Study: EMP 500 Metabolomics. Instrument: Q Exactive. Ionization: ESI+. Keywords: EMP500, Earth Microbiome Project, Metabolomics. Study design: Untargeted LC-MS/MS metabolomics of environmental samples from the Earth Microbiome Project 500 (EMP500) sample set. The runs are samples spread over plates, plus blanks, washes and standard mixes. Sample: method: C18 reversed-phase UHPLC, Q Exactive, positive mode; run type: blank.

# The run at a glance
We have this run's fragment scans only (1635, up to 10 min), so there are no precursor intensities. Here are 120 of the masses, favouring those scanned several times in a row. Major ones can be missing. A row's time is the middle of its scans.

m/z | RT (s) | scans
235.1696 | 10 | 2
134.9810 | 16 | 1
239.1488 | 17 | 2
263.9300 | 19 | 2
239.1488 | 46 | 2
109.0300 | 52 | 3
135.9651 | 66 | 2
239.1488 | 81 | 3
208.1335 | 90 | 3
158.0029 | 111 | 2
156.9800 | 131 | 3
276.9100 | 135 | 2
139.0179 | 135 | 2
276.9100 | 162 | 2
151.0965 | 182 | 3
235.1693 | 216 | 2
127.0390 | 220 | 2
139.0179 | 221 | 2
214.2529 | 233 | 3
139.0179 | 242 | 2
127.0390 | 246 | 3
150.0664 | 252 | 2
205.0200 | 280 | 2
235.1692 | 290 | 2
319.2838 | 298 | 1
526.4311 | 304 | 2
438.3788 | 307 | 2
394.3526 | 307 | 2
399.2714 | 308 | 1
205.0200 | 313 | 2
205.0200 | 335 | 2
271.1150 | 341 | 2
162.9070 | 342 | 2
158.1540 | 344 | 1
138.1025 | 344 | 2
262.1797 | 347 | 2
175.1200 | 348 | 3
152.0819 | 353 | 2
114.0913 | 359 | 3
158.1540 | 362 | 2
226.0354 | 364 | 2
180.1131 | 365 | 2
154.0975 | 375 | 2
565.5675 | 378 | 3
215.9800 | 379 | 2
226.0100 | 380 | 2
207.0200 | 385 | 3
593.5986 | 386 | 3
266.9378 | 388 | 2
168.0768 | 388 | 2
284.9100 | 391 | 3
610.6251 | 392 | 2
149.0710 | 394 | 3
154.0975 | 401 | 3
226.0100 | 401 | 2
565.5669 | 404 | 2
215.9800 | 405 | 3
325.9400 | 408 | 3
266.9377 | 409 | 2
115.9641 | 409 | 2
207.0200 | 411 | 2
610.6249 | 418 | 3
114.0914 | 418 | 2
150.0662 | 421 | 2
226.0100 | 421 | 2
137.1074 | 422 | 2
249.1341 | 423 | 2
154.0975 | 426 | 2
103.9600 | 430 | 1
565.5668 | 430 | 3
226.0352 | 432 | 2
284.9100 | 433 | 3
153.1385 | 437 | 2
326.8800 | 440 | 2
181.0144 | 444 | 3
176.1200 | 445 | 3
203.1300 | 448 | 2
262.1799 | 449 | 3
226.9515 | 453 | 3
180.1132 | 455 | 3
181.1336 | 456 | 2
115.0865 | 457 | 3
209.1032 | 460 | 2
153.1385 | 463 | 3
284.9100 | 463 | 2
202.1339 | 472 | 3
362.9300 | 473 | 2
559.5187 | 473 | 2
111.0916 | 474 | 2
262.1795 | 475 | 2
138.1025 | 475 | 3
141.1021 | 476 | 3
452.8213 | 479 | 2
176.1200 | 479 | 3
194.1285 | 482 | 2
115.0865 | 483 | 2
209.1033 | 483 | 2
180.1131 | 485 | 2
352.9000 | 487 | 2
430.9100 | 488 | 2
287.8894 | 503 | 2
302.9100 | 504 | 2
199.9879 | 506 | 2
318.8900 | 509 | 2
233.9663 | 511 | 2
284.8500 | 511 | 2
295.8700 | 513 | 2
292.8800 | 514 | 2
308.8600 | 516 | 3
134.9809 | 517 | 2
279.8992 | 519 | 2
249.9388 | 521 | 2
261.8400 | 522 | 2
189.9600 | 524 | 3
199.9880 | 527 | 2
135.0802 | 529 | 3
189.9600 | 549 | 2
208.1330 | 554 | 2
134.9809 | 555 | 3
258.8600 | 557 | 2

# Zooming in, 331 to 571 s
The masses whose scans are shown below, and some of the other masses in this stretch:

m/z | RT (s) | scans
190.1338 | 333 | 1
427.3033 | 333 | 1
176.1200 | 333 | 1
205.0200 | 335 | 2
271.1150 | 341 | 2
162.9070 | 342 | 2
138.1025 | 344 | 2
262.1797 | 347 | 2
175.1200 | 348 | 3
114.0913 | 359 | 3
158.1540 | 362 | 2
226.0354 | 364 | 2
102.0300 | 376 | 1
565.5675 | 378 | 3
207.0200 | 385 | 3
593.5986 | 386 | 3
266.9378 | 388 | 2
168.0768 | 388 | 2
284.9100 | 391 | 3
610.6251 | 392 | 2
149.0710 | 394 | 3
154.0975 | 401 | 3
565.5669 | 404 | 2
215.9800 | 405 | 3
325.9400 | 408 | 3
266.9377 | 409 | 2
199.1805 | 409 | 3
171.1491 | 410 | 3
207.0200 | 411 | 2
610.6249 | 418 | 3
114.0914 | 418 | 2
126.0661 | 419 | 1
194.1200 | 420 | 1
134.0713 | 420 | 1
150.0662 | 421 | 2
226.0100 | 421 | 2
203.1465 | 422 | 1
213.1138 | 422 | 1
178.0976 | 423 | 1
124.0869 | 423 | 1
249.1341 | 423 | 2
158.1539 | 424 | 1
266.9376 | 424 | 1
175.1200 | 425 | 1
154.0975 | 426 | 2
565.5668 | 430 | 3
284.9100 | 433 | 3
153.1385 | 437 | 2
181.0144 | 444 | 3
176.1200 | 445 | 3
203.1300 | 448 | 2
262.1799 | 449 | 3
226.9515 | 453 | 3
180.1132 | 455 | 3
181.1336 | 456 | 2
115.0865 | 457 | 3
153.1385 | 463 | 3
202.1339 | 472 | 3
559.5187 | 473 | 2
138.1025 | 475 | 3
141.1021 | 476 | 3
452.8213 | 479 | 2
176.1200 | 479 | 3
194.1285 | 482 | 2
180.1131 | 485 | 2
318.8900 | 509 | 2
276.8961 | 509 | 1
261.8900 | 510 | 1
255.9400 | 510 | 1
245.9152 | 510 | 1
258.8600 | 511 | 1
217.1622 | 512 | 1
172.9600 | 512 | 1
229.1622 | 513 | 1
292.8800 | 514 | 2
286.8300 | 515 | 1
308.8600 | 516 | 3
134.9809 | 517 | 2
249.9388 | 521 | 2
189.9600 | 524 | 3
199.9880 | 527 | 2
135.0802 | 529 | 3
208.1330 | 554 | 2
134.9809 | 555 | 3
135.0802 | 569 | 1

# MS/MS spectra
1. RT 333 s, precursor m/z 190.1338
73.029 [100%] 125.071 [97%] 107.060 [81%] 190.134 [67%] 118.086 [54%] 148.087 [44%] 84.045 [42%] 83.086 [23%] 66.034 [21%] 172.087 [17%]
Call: Losses from the precursor: C3H6 to 148.087. Tentative composition C10H21OS+. The selected precursor is its M+1 isotope peak.

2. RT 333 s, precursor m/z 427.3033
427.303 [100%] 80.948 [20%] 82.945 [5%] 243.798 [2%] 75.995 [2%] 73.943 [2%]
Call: Tentative composition C22H44NaO6+. Another ion of the same compound would help confirm this.

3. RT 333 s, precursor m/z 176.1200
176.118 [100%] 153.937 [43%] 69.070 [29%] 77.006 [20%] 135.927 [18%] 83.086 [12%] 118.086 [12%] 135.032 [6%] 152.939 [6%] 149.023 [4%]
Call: Likely formula C10H13N3 ([M+H]+, ion C10H14N3+).

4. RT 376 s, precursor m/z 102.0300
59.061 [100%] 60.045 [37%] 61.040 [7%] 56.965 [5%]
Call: Tentative composition C2H4N3O2+. Some main peaks are unassigned, so the spectrum may be mixed.

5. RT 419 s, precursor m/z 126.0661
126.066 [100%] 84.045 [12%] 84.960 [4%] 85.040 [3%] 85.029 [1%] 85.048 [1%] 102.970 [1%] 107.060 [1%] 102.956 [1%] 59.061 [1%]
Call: Likely formula C5H7N3O ([M+H]+, ion C5H8N3O+). This scan alone may not settle the call.
Candidates for C5H7N3O [M+H]+, with the chance of each: 2-amino-4-hydroxy-6-methylpyrimidine, Cc1cc(O)nc(N)n1: 0.43 | not listed: 0.57

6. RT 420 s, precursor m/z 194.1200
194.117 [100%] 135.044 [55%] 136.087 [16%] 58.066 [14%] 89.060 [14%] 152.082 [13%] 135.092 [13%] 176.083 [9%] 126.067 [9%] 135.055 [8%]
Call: Likely formula C11H15NO2 ([M+H]+, ion C11H16NO2+).

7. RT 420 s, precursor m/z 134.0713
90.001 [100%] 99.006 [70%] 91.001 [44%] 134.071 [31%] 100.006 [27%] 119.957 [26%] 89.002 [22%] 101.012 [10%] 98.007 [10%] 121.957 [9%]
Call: Tentative composition C6H13OS+. The selected precursor is its M+1 isotope peak.

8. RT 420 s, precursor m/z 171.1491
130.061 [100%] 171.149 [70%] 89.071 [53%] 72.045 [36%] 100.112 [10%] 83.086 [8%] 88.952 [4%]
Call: Likely formula C9H18N2O ([M+H]+, ion C9H19N2O+).

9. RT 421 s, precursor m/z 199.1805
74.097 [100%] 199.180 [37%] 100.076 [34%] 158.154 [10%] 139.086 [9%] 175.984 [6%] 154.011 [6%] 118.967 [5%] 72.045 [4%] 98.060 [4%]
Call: Likely formula C11H22N2O ([M+H]+, ion C11H23N2O+).
Candidates for C11H22N2O [M+H]+, with the chance of each: 3-cyclohexyl-1,1-diethylurea, CCN(CC)C(=O)NC1CCCCC1: 0.36 | not listed: 0.64

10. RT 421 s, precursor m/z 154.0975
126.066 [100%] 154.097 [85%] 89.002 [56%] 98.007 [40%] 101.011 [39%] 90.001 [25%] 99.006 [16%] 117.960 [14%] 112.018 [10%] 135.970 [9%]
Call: Losses from the precursor: C2H4 to 126.066. Likely formula C7H11N3O ([M+H]+, ion C7H12N3O+).

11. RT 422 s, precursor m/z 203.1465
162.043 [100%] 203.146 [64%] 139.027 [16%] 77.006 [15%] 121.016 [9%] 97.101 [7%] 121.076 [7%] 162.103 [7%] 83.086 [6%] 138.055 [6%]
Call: Tentative composition C11H23OS+. Some main peaks are unassigned, so the spectrum may be mixed.

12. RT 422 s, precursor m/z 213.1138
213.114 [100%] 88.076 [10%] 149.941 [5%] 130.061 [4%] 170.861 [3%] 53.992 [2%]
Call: Reads as inorganic or metal-containing ion. This scan alone may not settle the call.

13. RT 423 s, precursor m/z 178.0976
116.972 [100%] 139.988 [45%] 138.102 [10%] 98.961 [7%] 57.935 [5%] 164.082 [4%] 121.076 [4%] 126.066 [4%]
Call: Tentative composition C9H12N3O+. This scan alone may not settle the call. Some main peaks are unassigned, so the spectrum may be mixed.

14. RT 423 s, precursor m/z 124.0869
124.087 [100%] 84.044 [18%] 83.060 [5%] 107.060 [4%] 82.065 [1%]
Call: Losses from the precursor: NH3 to 107.060. The ion is C6H10N3+.

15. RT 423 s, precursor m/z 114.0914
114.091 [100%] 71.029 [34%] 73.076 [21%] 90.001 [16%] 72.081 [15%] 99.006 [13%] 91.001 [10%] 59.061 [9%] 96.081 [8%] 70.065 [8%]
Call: Losses from the precursor: H2O to 96.081, C2H2O to 72.081. The ion is C6H12NO+.

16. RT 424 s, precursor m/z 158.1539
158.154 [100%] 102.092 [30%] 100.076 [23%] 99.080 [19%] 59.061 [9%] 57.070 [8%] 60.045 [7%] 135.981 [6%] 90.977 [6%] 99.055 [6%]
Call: Losses from the precursor: C4H8 to 102.092, C3H9N to 99.080. Likely formula C9H19NO ([M+H]+, ion C9H20NO+).

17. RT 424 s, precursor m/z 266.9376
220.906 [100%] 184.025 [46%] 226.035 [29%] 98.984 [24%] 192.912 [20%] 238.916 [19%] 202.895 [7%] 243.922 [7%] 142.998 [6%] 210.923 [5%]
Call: Reads as inorganic or metal-containing ion.

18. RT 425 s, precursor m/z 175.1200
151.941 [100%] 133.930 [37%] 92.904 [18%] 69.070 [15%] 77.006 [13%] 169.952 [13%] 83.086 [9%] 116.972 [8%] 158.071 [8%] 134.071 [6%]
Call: Tentative composition C9H16N2Na+. Another ion of the same compound would help confirm this. Some main peaks are unassigned, so the spectrum may be mixed.

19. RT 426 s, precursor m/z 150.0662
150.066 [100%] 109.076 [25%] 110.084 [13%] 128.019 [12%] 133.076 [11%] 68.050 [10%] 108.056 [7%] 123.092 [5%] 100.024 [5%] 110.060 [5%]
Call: Losses from the precursor: C2H2O to 108.056. The ion is C7H8N3O+. This scan alone may not settle the call.

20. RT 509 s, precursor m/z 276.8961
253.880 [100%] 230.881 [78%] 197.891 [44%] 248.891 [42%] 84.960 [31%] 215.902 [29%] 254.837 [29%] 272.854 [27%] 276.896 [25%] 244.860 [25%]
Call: Reads as inorganic or metal-containing ion.

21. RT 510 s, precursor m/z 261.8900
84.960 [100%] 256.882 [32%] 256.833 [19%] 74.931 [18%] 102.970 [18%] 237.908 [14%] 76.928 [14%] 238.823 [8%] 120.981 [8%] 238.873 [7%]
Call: Reads as inorganic or metal-containing ion.

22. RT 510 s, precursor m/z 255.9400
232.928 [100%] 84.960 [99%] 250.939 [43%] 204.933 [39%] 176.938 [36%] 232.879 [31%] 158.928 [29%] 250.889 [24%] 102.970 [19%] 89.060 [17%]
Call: Reads as inorganic or metal-containing ion.

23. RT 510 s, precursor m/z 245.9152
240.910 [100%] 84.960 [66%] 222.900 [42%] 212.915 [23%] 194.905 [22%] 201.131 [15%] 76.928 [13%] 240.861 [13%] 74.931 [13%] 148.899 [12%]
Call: Reads as inorganic or metal-containing ion.

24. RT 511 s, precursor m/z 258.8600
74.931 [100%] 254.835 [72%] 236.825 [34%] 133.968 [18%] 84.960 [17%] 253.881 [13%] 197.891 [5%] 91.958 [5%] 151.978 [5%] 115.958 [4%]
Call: Reads as inorganic or metal-containing ion.

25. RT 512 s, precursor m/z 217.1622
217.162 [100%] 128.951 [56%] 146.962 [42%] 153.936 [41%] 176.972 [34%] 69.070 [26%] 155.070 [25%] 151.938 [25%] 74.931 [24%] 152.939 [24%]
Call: Tentative composition C12H25OS+. This scan alone may not settle the call. Some main peaks are unassigned, so the spectrum may be mixed.

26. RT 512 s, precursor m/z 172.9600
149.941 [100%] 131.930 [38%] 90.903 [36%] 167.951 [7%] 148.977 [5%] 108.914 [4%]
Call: Reads as inorganic or metal-containing ion.

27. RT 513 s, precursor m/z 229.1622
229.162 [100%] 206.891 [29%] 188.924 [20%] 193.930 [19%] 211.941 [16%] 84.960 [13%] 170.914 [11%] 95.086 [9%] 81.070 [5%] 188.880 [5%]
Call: The ion is C13H25OS+. This scan alone may not settle the call.

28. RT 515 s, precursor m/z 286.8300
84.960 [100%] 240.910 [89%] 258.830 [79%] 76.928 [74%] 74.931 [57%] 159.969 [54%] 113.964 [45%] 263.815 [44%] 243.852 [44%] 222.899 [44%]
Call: Reads as inorganic or metal-containing ion.

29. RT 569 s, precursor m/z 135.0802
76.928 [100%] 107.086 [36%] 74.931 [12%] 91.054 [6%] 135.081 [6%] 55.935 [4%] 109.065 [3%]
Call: Losses from the precursor: CO to 107.086. Tentative composition C9H11O+. This scan alone may not settle the call. Some main peaks are unassigned, so the spectrum may be mixed.

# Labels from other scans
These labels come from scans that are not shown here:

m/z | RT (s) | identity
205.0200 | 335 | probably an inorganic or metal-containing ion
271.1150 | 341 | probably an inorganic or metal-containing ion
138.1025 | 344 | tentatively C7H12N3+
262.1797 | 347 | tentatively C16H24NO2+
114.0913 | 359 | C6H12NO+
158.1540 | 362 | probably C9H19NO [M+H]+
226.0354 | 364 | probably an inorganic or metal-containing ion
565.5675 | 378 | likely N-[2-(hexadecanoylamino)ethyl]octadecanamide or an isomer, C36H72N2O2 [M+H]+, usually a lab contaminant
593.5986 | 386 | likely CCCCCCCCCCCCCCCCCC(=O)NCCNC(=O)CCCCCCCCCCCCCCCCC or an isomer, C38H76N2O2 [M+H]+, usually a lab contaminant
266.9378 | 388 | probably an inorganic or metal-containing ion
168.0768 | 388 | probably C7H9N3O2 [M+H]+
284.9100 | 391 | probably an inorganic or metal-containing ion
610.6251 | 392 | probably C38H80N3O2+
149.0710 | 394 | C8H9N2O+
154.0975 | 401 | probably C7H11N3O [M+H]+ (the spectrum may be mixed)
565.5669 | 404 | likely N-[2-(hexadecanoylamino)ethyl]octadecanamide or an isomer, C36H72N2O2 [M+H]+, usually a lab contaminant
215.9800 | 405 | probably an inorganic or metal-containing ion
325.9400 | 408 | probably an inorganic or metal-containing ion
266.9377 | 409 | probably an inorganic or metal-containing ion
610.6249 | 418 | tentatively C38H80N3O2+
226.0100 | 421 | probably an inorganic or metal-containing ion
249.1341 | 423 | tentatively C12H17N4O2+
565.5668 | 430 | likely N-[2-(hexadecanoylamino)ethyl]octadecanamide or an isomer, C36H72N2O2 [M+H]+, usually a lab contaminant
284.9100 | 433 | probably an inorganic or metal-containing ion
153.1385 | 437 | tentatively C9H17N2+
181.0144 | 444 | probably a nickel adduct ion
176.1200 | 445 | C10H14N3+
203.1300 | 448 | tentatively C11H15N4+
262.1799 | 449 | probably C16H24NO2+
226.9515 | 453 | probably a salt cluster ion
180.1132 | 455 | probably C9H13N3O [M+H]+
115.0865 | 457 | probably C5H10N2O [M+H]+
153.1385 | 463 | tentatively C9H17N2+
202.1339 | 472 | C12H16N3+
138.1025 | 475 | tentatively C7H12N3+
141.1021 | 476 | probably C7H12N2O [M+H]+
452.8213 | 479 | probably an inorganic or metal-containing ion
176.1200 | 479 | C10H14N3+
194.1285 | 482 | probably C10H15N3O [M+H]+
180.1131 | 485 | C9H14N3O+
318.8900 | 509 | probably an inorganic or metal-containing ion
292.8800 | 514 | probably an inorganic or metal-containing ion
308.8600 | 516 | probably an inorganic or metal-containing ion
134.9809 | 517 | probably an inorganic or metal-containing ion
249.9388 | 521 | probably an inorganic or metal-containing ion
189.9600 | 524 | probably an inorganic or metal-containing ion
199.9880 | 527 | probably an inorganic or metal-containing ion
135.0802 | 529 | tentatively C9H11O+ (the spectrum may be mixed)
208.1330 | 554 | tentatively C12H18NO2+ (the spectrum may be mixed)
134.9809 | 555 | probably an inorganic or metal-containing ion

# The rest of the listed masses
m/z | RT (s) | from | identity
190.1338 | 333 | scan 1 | perhaps an isotope peak of C10H21OS+
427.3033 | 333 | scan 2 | tentatively C22H44NaO6+
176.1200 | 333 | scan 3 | probably C10H13N3 [M+H]+
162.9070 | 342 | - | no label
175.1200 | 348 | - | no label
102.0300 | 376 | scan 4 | tentatively C2H4N3O2+ (the spectrum may be mixed)
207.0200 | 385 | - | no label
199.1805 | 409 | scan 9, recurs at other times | probably C11H22N2O [M+H]+ (perhaps background, or a peak's tail)
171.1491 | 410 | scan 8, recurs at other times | probably C9H18N2O [M+H]+ (perhaps background, or a peak's tail)
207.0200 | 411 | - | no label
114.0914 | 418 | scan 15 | probably C6H12NO+
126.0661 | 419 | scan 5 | probably C5H7N3O [M+H]+
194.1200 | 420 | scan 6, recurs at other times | probably C11H15NO2 [M+H]+ (perhaps background, or a peak's tail)
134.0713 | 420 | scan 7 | perhaps an isotope peak of C6H13OS+
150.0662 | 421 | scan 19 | probably C7H8N3O+
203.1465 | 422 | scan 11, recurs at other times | tentatively C11H23OS+ (the spectrum may be mixed) (perhaps background, or a peak's tail)
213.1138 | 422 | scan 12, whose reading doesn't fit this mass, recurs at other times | no label (perhaps background, or a peak's tail)
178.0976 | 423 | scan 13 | tentatively C9H12N3O+ (the spectrum may be mixed)
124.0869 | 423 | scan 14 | probably C6H10N3+
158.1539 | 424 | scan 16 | probably C9H19NO [M+H]+
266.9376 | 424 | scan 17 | probably an inorganic or metal-containing ion
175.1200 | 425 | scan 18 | tentatively C9H16N2Na+ (the spectrum may be mixed)
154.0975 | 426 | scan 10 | probably C7H11N3O [M+H]+
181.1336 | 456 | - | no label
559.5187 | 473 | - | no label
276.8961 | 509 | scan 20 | probably an inorganic or metal-containing ion
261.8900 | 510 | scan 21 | probably an inorganic or metal-containing ion
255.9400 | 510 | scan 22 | probably an inorganic or metal-containing ion
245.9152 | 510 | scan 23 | probably an inorganic or metal-containing ion
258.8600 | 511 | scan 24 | probably an inorganic or metal-containing ion
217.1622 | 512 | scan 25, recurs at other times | tentatively C12H25OS+ (the spectrum may be mixed) (perhaps background, or a peak's tail)
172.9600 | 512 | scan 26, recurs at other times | probably an inorganic or metal-containing ion (perhaps background, or a peak's tail)
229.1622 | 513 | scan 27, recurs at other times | probably C13H25OS+ (perhaps background, or a peak's tail)
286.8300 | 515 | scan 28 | probably an inorganic or metal-containing ion
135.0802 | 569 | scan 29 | tentatively C9H11O+ (the spectrum may be mixed)